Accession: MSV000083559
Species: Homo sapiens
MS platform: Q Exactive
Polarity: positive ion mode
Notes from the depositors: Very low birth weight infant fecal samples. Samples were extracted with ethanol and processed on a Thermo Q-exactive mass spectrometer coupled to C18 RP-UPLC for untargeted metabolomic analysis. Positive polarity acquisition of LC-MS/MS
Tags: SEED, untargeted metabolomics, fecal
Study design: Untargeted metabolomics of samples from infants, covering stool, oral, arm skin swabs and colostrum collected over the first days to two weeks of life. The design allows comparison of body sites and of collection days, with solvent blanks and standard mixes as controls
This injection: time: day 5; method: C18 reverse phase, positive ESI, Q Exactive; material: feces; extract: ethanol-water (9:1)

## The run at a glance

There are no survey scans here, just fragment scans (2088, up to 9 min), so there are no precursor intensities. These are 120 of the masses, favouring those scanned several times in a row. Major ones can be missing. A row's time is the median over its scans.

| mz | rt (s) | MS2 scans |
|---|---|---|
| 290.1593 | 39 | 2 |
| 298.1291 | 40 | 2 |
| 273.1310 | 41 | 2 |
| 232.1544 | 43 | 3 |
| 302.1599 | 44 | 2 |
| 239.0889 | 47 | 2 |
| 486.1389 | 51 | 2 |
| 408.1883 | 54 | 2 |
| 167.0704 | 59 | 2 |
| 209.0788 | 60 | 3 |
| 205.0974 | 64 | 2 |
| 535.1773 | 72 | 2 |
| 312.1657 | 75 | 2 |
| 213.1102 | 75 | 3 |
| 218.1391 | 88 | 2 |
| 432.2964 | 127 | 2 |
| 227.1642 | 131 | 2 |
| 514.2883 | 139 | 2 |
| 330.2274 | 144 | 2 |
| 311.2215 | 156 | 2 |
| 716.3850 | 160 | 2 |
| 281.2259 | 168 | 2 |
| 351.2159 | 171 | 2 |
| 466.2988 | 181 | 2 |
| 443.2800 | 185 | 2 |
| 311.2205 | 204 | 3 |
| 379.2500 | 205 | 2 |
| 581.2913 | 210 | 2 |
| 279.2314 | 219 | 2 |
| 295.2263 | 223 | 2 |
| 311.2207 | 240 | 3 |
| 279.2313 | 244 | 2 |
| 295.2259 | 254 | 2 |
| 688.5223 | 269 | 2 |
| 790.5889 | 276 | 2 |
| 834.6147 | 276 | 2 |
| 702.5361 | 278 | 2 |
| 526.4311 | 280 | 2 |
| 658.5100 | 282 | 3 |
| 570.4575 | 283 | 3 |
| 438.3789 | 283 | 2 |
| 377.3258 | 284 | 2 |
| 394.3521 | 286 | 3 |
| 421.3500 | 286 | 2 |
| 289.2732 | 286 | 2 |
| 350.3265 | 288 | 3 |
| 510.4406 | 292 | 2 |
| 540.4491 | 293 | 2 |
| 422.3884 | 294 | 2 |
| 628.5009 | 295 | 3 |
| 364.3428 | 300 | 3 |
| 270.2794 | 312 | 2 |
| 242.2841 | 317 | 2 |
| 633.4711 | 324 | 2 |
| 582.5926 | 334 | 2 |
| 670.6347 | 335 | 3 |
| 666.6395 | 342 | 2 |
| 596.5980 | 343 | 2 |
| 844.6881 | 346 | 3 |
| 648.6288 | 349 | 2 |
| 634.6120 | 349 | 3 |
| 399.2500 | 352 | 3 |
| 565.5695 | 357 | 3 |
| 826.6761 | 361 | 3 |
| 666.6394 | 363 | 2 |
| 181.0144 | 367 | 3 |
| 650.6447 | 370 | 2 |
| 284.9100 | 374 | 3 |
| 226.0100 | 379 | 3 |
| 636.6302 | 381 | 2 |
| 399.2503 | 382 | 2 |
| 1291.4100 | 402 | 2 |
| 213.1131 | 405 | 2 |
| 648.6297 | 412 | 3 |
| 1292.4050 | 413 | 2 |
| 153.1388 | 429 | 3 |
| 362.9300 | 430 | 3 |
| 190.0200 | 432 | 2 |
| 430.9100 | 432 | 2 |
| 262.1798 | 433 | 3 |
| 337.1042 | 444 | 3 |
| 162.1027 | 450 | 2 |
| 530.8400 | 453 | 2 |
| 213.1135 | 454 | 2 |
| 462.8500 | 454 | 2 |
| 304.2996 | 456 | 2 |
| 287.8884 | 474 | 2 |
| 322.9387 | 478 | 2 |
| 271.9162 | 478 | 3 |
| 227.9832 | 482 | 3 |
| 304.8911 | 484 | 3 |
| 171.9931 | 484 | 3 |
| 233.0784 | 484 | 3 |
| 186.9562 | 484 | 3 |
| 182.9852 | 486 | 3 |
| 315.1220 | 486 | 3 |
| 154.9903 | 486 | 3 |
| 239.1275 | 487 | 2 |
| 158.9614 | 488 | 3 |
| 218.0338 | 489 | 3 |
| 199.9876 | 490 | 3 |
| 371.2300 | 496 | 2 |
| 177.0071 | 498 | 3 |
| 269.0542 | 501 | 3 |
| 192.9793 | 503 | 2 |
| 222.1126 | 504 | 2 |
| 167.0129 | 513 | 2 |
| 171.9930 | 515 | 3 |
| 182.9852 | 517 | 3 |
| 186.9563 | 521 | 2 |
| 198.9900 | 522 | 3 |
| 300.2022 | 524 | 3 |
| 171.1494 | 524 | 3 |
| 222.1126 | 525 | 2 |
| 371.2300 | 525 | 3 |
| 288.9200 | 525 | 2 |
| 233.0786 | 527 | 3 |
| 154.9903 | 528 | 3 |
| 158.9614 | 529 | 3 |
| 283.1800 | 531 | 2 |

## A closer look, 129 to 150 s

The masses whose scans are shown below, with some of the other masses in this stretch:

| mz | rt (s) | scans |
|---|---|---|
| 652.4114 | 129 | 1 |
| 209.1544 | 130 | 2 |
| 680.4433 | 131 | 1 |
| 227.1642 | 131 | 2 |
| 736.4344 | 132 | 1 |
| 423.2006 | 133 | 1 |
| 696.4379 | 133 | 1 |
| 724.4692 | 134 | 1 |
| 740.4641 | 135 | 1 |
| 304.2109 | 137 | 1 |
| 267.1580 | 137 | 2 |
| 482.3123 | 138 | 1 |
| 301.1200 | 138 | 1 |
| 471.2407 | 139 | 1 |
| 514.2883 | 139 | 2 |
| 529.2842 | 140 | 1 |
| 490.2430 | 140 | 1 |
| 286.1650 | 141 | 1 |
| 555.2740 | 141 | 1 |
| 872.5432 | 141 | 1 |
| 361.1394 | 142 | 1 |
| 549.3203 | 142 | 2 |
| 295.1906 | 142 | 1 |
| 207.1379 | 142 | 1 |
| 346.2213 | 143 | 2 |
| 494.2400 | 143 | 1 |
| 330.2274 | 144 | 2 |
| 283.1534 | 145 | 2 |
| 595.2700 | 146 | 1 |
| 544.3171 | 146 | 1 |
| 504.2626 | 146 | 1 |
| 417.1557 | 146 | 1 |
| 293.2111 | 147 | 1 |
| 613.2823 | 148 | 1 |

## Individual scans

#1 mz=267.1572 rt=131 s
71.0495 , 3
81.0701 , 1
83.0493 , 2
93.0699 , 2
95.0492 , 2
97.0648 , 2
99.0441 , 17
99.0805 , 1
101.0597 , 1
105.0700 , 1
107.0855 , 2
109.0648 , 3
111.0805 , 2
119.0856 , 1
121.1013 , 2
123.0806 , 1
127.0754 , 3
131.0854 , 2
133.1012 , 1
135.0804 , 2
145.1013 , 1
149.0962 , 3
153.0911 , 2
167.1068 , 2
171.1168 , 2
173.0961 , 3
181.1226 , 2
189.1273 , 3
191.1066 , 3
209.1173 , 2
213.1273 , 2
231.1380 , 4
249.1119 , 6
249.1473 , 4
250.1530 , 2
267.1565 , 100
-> Losses from the precursor: H2O to 249.1473. By mass alone: 145.1013 C11H13+, 133.1012 C10H13+, 131.0854 C10H11+, 121.1013 C9H13+, 119.0856 C9H11+, 107.0855 C8H11+, 105.0700 C8H9+, 93.0699 C7H9+, 81.0701 C6H9+.

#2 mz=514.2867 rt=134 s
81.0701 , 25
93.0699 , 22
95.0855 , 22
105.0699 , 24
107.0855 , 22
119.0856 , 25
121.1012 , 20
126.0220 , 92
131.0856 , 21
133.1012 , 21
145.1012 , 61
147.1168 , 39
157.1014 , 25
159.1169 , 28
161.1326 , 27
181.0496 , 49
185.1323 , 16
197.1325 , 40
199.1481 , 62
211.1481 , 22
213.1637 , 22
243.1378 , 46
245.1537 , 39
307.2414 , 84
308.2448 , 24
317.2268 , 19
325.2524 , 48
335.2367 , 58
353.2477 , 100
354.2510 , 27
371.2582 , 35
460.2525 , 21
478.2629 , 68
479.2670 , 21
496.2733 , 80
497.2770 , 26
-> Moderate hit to (((3a,7a)-3,7-dihydroxy-12-oxo-24-oxocholan-24-yl)amino)ethanesulfonic acid, C12CC(=O)C3(C)C(C(C)CCC(=O)NCCS(=O)(=O)O)CCC3C1C(O)CC1CC(O)CCC12C; C26H43NO7S as [M+H]+. The formula is firmer than the structure.
Peaks: 81.0701: C6H9+ | 93.0699: C7H9+ | 95.0855: C7H11+ | 105.0699: C8H9+ | 107.0855: C8H11+ | 119.0856: C9H11+ | 121.1012: C9H13+ | 126.0220: C2H8NO3S+ | 131.0856: C10H11+ | 133.1012: C10H13+ | 145.1012: C11H13+ | 147.1168: C11H15+ | 157.1014: C12H13+ | 159.1169: C12H15+ | 161.1326: C12H17+ | 185.1323: C14H17+ | 197.1325: C15H17+ | 199.1481: C15H19+ | 211.1481: C16H19+ | 213.1637: C16H21+ | 243.1378: C16H19O2+ | 245.1537: C16H21O2+ | 307.2414: C23H31+ | 317.2268: C24H29+ | 335.2367: C24H31O+ | 353.2477: C24H33O2+

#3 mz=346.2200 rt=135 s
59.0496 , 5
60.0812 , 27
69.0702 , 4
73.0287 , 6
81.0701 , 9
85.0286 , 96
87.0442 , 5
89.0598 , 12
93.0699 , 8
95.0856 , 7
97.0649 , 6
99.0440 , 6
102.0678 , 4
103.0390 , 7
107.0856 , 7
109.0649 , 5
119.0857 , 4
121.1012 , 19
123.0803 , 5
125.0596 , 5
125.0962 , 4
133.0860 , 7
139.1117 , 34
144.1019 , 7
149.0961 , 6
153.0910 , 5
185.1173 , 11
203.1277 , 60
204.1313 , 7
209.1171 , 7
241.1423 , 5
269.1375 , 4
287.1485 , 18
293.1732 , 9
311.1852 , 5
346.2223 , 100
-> Probably CAR 10:1;O2, C17H31NO6, as [M+H]+.
Peaks: 59.0496: C3H7O+ | 60.0812: C3H10N+ | 69.0702: C5H9+ | 73.0287: C3H5O2+ | 81.0701: C6H9+ | 85.0286: C4H5O2+ | 87.0442: C4H7O2+ | 89.0598: C4H9O2+ | 93.0699: C7H9+ | 95.0856: C7H11+ | 97.0649: C6H9O+ | 99.0440: C5H7O2+ | 103.0390: C4H7O3+ | 107.0856: C8H11+ | 109.0649: C7H9O+ | 119.0857: C9H11+ | 121.1012: C9H13+ | 123.0803: C8H11O+ | 125.0596: C7H9O2+ | 125.0962: C8H13O+ | 133.0860: C6H13O3+ | 139.1117: C9H15O+ | 144.1019: C7H14NO2+ | 149.0961: C10H13O+ | 153.0910: C9H13O2+ | 185.1173: C10H17O3+ | 203.1277: C10H19O4+ | 241.1423: C13H21O4+ | 269.1375: C14H21O5+ | 287.1485: C14H23O6+ (C3H9N lost) | 293.1732: C17H25O4+ (2 H2O + NH3 lost) | 311.1852: C17H27O5+ (H2O + NH3 lost) | 346.2223: C17H32NO6+ precursor

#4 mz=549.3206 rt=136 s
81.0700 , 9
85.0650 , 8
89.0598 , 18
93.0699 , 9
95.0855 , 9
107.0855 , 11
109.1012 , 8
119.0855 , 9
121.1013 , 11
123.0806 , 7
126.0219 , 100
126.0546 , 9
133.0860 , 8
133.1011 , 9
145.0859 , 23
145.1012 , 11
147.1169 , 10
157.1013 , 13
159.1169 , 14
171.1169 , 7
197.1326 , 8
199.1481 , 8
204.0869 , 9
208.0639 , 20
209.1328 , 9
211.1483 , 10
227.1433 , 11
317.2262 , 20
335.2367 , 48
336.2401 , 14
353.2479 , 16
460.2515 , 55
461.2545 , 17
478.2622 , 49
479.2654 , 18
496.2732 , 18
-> Best ion formula, uncertain: C26H49N2O8S+. Another ion of the same compound would help confirm this.
Peaks: 81.0700: C6H9+ | 85.0650: C5H9O+ | 89.0598: C4H9O2+ | 93.0699: C7H9+ | 95.0855: C7H11+ | 107.0855: C8H11+ | 109.1012: C8H13+ | 119.0855: C9H11+ | 121.1013: C9H13+ | 123.0806: C8H11O+ | 126.0219: C2H8NO3S+ | 126.0546: C6H8NO2+ | 133.0860: C6H13O3+ | 133.1011: C10H13+ | 145.0859: C7H13O3+ | 145.1012: C11H13+ | 147.1169: C11H15+ | 157.1013: C12H13+ | 159.1169: C12H15+ | 171.1169: C13H15+ | 197.1326: C15H17+ | 199.1481: C15H19+ | 204.0869: C8H14NO5+ | 208.0639: C7H14NO4S+ | 211.1483: C16H19+ | 227.1433: C16H19O+ | 317.2262: C16H33N2O2S+ | 460.2515: C26H38NO4S+ | 478.2622: C26H40NO5S+ | 496.2732: C26H42NO6S+ (2 H2O + NH3 lost)

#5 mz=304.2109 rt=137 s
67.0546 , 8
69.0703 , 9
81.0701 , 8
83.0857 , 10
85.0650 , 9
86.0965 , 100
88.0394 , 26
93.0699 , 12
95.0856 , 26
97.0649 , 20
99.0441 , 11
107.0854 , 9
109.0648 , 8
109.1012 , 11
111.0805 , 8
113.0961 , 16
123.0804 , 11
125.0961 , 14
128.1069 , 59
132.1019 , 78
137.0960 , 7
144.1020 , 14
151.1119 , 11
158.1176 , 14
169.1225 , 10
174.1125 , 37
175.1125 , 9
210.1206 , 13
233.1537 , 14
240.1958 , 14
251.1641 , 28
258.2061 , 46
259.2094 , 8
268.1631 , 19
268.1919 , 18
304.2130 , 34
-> Likely formula C15H29NO5 ([M+H]+, ion C15H30NO5+).
Peaks: 67.0546: C5H7+ | 69.0703: C5H9+ | 81.0701: C6H9+ | 83.0857: C6H11+ | 85.0650: C5H9O+ | 86.0965: C5H12N+ | 88.0394: C3H6NO2+ | 93.0699: C7H9+ | 95.0856: C7H11+ | 97.0649: C6H9O+ | 99.0441: C5H7O2+ | 107.0854: C8H11+ | 109.0648: C7H9O+ | 109.1012: C8H13+ | 111.0805: C7H11O+ | 113.0961: C7H13O+ | 123.0804: C8H11O+ | 125.0961: C8H13O+ | 128.1069: C7H14NO+ | 132.1019: C6H14NO2+ | 137.0960: C9H13O+ | 144.1020: C7H14NO2+ | 151.1119: C10H15O+ | 158.1176: C8H16NO2+ | 169.1225: C10H17O2+ | 174.1125: C8H16NO3+ | 175.1125: C12H15O+ | 233.1537: C15H21O2+ | 240.1958: C14H26NO2+ (CH2O2 + H2O lost) | 251.1641: C15H23O3+ (2 H2O + NH3 lost) | 258.2061: C14H28NO3+ (CH2O2 lost) | 268.1919: C15H26NO3+ (2 H2O lost) | 304.2130: C15H30NO5+ precursor

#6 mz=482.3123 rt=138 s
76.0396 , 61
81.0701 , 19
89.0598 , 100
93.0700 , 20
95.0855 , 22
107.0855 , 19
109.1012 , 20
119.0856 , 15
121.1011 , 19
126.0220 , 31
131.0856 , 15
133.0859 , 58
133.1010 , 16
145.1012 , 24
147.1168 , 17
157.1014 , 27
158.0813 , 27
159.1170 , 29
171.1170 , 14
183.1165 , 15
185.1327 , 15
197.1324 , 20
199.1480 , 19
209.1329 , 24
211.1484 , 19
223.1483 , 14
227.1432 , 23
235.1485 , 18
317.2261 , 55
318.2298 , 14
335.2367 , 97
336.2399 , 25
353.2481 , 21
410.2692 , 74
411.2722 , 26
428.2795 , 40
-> Likely formula C26H43NO7 ([M+H]+, ion C26H44NO7+). Class: Steroids and steroid derivatives.
Peaks: 76.0396: C2H6NO2+ | 81.0701: C6H9+ | 93.0700: C7H9+ | 95.0855: C7H11+ | 107.0855: C8H11+ | 109.1012: C8H13+ | 119.0856: C9H11+ | 121.1011: C9H13+ | 131.0856: C10H11+ | 133.1010: C10H13+ | 145.1012: C11H13+ | 147.1168: C11H15+ | 157.1014: C12H13+ | 158.0813: C7H12NO3+ | 159.1170: C12H15+ | 171.1170: C13H15+ | 183.1165: C14H15+ | 185.1327: C14H17+ | 197.1324: C15H17+ | 199.1480: C15H19+ | 209.1329: C16H17+ | 211.1484: C16H19+ | 223.1483: C17H19+ | 227.1432: C16H19O+ | 235.1485: C18H19+ | 317.2261: C24H29+ | 335.2367: C24H31O+ | 353.2481: C24H33O2+ | 410.2692: C26H36NO3+ | 428.2795: C26H38NO4+ (3 H2O lost)

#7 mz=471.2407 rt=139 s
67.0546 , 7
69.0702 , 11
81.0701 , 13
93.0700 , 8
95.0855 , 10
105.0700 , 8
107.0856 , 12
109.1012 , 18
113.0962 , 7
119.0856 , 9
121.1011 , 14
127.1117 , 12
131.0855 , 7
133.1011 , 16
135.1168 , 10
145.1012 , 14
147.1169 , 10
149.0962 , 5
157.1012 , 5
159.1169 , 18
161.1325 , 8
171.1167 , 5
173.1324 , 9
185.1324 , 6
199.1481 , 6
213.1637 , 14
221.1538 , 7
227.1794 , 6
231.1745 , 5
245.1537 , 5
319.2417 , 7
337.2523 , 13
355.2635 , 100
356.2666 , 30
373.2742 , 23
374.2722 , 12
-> Best ion formula, uncertain: C24H39O7S+.
Peaks: 67.0546: C5H7+ | 69.0702: C5H9+ | 81.0701: C6H9+ | 93.0700: C7H9+ | 95.0855: C7H11+ | 105.0700: C8H9+ | 107.0856: C8H11+ | 109.1012: C8H13+ | 113.0962: C7H13O+ | 119.0856: C9H11+ | 121.1011: C9H13+ | 127.1117: C8H15O+ | 131.0855: C10H11+ | 133.1011: C10H13+ | 135.1168: C10H15+ | 145.1012: C11H13+ | 147.1169: C11H15+ | 149.0962: C10H13O+ | 157.1012: C12H13+ | 159.1169: C12H15+ | 161.1325: C12H17+ | 171.1167: C13H15+ | 173.1324: C13H17+ | 185.1324: C14H17+ | 199.1481: C15H19+ | 213.1637: C16H21+ | 221.1538: C14H21O2+ | 227.1794: C17H23+ | 231.1745: C16H23O+ | 245.1537: C16H21O2+ | 373.2742: C24H37O3+ (H2O4S lost)

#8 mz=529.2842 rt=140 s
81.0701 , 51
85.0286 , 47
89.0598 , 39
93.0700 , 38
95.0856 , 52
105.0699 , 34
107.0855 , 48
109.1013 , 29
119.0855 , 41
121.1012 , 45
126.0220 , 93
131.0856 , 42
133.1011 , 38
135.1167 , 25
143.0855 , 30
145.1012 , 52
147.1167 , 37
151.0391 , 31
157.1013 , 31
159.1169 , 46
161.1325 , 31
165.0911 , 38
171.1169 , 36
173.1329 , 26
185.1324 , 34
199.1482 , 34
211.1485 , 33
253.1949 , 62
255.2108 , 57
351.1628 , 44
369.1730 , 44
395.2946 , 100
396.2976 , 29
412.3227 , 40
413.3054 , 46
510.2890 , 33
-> By mass alone: 173.1329 C13H17+, 171.1169 C13H15+, 161.1325 C12H17+, 159.1169 C12H15+, 157.1013 C12H13+, 147.1167 C11H15+, 145.1012 C11H13+, 143.0855 C11H11+, 135.1167 C10H15+, 133.1011 C10H13+, 131.0856 C10H11+, 121.1012 C9H13+, 119.0855 C9H11+, 109.1013 C8H13+, 107.0855 C8H11+, 105.0699 C8H9+, 95.0856 C7H11+, 93.0700 C7H9+, 89.0598 C4H9O2+, 85.0286 C4H5O2+, 81.0701 C6H9+.

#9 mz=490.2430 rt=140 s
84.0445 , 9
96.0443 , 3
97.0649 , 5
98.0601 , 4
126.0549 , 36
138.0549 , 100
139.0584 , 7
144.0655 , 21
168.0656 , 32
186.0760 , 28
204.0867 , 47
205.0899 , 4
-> Composition C26H36NO8+; not identified further.
Peaks: 84.0445: C4H6NO+ | 97.0649: C6H9O+ | 98.0601: C5H8NO+ | 126.0549: C6H8NO2+ | 138.0549: C7H8NO2+ | 144.0655: C6H10NO3+ | 168.0656: C8H10NO3+ | 186.0760: C8H12NO4+ | 204.0867: C8H14NO5+

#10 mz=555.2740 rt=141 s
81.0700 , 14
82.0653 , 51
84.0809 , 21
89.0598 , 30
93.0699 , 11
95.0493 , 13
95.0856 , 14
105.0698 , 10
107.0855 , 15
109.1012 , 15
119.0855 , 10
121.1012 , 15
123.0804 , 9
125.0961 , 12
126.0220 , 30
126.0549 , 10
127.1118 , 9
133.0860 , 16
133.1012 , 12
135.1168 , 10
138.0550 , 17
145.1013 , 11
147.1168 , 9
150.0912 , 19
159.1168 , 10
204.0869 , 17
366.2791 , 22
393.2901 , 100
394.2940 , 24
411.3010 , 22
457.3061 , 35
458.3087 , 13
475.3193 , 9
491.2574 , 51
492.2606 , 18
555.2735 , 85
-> Losses from the precursor: CH2O2 + H2O to 491.2574. By mass alone: 159.1168 C12H15+, 147.1168 C11H15+, 145.1013 C11H13+, 135.1168 C10H15+, 133.1012 C10H13+, 121.1012 C9H13+, 119.0855 C9H11+, 109.1012 C8H13+, 107.0855 C8H11+, 105.0698 C8H9+, 95.0856 C7H11+, 93.0699 C7H9+, 89.0598 C4H9O2+, 84.0809 C5H10N+, 82.0653 C5H8N+, 81.0700 C6H9+.

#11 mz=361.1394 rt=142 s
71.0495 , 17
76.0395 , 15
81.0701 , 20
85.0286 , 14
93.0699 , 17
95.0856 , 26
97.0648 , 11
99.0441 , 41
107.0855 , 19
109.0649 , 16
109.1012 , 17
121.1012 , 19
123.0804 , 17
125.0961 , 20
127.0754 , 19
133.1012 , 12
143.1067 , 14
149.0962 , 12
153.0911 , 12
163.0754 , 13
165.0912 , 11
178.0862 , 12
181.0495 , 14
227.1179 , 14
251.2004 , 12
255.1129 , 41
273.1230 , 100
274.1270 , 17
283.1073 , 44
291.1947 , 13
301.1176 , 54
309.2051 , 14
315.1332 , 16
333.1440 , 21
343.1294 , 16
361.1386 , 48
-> Best ion formula, uncertain: C18H21N2O6+.
Peaks: 71.0495: C4H7O+ | 76.0395: C2H6NO2+ | 81.0701: C6H9+ | 85.0286: C4H5O2+ | 93.0699: C7H9+ | 95.0856: C7H11+ | 97.0648: C6H9O+ | 99.0441: C5H7O2+ | 107.0855: C8H11+ | 109.0649: C7H9O+ | 109.1012: C8H13+ | 121.1012: C9H13+ | 123.0804: C8H11O+ | 125.0961: C8H13O+ | 127.0754: C7H11O2+ | 133.1012: C10H13+ | 143.1067: C8H15O2+ | 149.0962: C10H13O+ | 153.0911: C9H13O2+ | 163.0754: C10H11O2+ | 165.0912: C10H13O2+ | 178.0862: C10H12NO2+ | 181.0495: C9H9O4+ | 227.1179: C14H15N2O+ | 255.1129: C15H15N2O2+ | 273.1230: C15H17N2O3+ (C3H4O3 lost) | 283.1073: C16H15N2O3+ (C2H6O3 lost) | 301.1176: C16H17N2O4+ (C2H4O2 lost) | 315.1332: C17H19N2O4+ (CH2O2 lost) | 333.1440: C17H21N2O5+ (CO lost) | 343.1294: C18H19N2O5+ (H2O lost) | 361.1386: C18H21N2O6+ precursor

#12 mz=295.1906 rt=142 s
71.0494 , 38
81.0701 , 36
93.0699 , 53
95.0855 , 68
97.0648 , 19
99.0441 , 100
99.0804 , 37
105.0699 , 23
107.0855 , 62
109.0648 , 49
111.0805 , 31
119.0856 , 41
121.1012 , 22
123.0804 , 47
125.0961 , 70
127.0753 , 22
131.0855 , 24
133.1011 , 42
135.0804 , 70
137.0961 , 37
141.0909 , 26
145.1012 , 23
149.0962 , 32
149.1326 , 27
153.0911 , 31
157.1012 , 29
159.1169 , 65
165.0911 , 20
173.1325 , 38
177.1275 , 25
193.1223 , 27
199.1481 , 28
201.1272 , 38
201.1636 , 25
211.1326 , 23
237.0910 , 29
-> Likely formula C17H26O4 ([M+H]+, ion C17H27O4+).
Peaks: 71.0494: C4H7O+ | 81.0701: C6H9+ | 93.0699: C7H9+ | 95.0855: C7H11+ | 97.0648: C6H9O+ | 99.0441: C5H7O2+ | 99.0804: C6H11O+ | 105.0699: C8H9+ | 107.0855: C8H11+ | 109.0648: C7H9O+ | 111.0805: C7H11O+ | 119.0856: C9H11+ | 121.1012: C9H13+ | 123.0804: C8H11O+ | 125.0961: C8H13O+ | 127.0753: C7H11O2+ | 131.0855: C10H11+ | 133.1011: C10H13+ | 135.0804: C9H11O+ | 137.0961: C9H13O+ | 141.0909: C8H13O2+ | 145.1012: C11H13+ | 149.0962: C10H13O+ | 149.1326: C11H17+ | 153.0911: C9H13O2+ | 157.1012: C12H13+ | 159.1169: C12H15+ | 165.0911: C10H13O2+ | 173.1325: C13H17+ | 177.1275: C12H17O+ | 193.1223: C12H17O2+ | 199.1481: C15H19+ | 201.1272: C14H17O+ | 201.1636: C15H21+ (C2H6O4 lost) | 211.1326: C12H19O3+ (C5H8O lost)

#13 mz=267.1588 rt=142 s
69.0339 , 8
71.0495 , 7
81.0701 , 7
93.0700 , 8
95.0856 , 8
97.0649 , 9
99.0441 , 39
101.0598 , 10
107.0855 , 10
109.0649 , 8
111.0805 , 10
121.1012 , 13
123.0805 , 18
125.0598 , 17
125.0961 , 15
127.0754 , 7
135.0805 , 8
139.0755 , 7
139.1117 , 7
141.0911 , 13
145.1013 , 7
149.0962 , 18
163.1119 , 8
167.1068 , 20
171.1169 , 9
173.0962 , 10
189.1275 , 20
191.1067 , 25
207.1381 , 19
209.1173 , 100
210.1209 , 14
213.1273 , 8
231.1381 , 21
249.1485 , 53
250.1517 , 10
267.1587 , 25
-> Composition C15H23O4+; not identified further.
Peaks: 69.0339: C4H5O+ | 71.0495: C4H7O+ | 81.0701: C6H9+ | 93.0700: C7H9+ | 95.0856: C7H11+ | 97.0649: C6H9O+ | 99.0441: C5H7O2+ | 101.0598: C5H9O2+ | 107.0855: C8H11+ | 109.0649: C7H9O+ | 111.0805: C7H11O+ | 121.1012: C9H13+ | 123.0805: C8H11O+ | 125.0598: C7H9O2+ | 125.0961: C8H13O+ | 127.0754: C7H11O2+ | 135.0805: C9H11O+ | 139.0755: C8H11O2+ | 139.1117: C9H15O+ | 141.0911: C8H13O2+ | 145.1013: C11H13+ | 149.0962: C10H13O+ | 163.1119: C11H15O+ | 167.1068: C10H15O2+ | 171.1169: C13H15+ | 173.0962: C12H13O+ | 189.1275: C13H17O+ (C2H6O3 lost) | 191.1067: C12H15O2+ (C3H8O2 lost) | 207.1381: C13H19O2+ (C2H4O2 lost) | 209.1173: C12H17O3+ (C3H6O lost) | 213.1273: C15H17O+ (3 H2O lost) | 231.1381: C15H19O2+ (2 H2O lost) | 249.1485: C15H21O3+ (H2O lost) | 267.1587: C15H23O4+ precursor

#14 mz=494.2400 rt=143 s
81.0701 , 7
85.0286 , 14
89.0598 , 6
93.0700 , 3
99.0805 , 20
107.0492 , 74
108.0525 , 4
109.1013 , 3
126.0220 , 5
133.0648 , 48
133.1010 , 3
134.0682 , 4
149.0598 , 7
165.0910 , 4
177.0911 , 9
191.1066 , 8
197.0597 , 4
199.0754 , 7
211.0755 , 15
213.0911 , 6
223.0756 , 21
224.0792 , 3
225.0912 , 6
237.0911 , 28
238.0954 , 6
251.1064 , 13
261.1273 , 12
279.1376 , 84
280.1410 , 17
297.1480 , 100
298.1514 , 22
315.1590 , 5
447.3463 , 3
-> Likely formula C25H32O9 ([M+NH4]+, ion C25H36NO9+).
Peaks: 81.0701: C6H9+ | 85.0286: C4H5O2+ | 89.0598: C4H9O2+ | 99.0805: C6H11O+ | 107.0492: C7H7O+ | 133.0648: C9H9O+ | 149.0598: C9H9O2+ | 177.0911: C11H13O2+ | 191.1066: C12H15O2+ | 197.0597: C13H9O2+ | 199.0754: C13H11O2+ | 211.0755: C14H11O2+ | 213.0911: C14H13O2+ | 223.0756: C15H11O2+ | 225.0912: C15H13O2+ | 237.0911: C16H13O2+ | 251.1064: C17H15O2+ | 261.1273: C19H17O+ | 297.1480: C19H21O3+ | 315.1590: C19H23O4+

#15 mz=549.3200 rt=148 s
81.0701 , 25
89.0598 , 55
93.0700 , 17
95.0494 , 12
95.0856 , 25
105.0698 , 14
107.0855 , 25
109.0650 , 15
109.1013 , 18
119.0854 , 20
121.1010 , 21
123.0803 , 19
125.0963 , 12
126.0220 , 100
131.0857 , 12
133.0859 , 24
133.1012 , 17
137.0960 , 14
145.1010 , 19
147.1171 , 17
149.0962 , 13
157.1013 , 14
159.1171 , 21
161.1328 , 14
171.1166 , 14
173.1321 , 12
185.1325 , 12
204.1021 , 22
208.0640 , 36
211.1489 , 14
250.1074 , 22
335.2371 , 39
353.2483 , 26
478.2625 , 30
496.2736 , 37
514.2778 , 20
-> Likely formula C26H45NO8S ([M+NH4]+, ion C26H49N2O8S+).
Peaks: 81.0701: C6H9+ | 89.0598: C4H9O2+ | 93.0700: C7H9+ | 95.0494: C6H7O+ | 95.0856: C7H11+ | 105.0698: C8H9+ | 107.0855: C8H11+ | 109.0650: C7H9O+ | 109.1013: C8H13+ | 119.0854: C9H11+ | 121.1010: C9H13+ | 123.0803: C8H11O+ | 125.0963: C8H13O+ | 126.0220: C2H8NO3S+ | 131.0857: C10H11+ | 133.0859: C6H13O3+ | 133.1012: C10H13+ | 137.0960: C9H13O+ | 145.1010: C11H13+ | 147.1171: C11H15+ | 149.0962: C10H13O+ | 157.1013: C12H13+ | 159.1171: C12H15+ | 161.1328: C12H17+ | 171.1166: C13H15+ | 173.1321: C13H17+ | 185.1325: C14H17+ | 204.1021: C12H14NO2+ | 208.0640: C7H14NO4S+ | 211.1489: C16H19+ | 250.1074: C13H16NO4+ | 478.2625: C26H40NO5S+ | 496.2736: C26H42NO6S+ (2 H2O + NH3 lost)

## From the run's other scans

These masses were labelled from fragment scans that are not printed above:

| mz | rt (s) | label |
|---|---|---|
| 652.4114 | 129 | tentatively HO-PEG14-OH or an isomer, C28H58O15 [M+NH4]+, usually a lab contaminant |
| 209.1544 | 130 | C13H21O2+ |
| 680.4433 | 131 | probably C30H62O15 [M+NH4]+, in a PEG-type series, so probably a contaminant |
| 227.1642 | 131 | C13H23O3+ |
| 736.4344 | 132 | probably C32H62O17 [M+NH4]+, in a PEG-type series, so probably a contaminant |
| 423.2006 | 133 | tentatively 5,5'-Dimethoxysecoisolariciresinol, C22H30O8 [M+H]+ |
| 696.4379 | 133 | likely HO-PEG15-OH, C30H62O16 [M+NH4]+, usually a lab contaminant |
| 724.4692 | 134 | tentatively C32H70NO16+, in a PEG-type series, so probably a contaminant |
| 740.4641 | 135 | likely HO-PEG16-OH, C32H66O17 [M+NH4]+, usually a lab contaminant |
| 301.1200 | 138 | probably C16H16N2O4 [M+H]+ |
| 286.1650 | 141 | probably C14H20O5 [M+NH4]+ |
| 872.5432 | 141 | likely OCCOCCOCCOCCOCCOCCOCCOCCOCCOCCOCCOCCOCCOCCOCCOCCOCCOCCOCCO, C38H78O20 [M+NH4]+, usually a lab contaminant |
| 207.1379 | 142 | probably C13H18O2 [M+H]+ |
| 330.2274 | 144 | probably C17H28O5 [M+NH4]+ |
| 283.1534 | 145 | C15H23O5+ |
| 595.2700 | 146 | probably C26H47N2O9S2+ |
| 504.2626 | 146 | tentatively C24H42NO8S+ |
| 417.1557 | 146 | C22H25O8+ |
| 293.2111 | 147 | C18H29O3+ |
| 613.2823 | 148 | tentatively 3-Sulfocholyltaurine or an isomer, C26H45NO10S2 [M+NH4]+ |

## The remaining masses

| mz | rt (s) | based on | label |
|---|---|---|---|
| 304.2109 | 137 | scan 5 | probably C15H29NO5 [M+H]+ |
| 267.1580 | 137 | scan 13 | C15H23O4+ |
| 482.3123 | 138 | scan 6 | probably C26H43NO7 [M+H]+ |
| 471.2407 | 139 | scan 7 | tentatively C24H39O7S+ |
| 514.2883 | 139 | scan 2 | tentatively (((3a,7a)-3,7-dihydroxy-12-oxo-24-oxocholan-24-yl)amino)ethanesulfonic acid or an isomer, C26H43NO7S [M+H]+ |
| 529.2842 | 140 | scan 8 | unknown |
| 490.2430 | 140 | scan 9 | C26H36NO8+ |
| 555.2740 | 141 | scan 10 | unknown |
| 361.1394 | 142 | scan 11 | tentatively C18H21N2O6+ |
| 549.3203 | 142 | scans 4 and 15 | probably C26H45NO8S [M+NH4]+ |
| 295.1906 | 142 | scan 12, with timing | probably [M+H-H2O]+ of the molecule that gives 330.2274 (C17H28O5) |
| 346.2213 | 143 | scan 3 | likely CAR 10:1;O2, C17H31NO6 [M+H]+ |
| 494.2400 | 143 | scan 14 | probably C25H32O9 [M+NH4]+ |
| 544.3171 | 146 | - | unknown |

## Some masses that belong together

- At 144 s, 2 masses probably come from one molecule, C17H28O5: 330.2274 [M+NH4]+ and 295.1906 [M+H-H2O]+.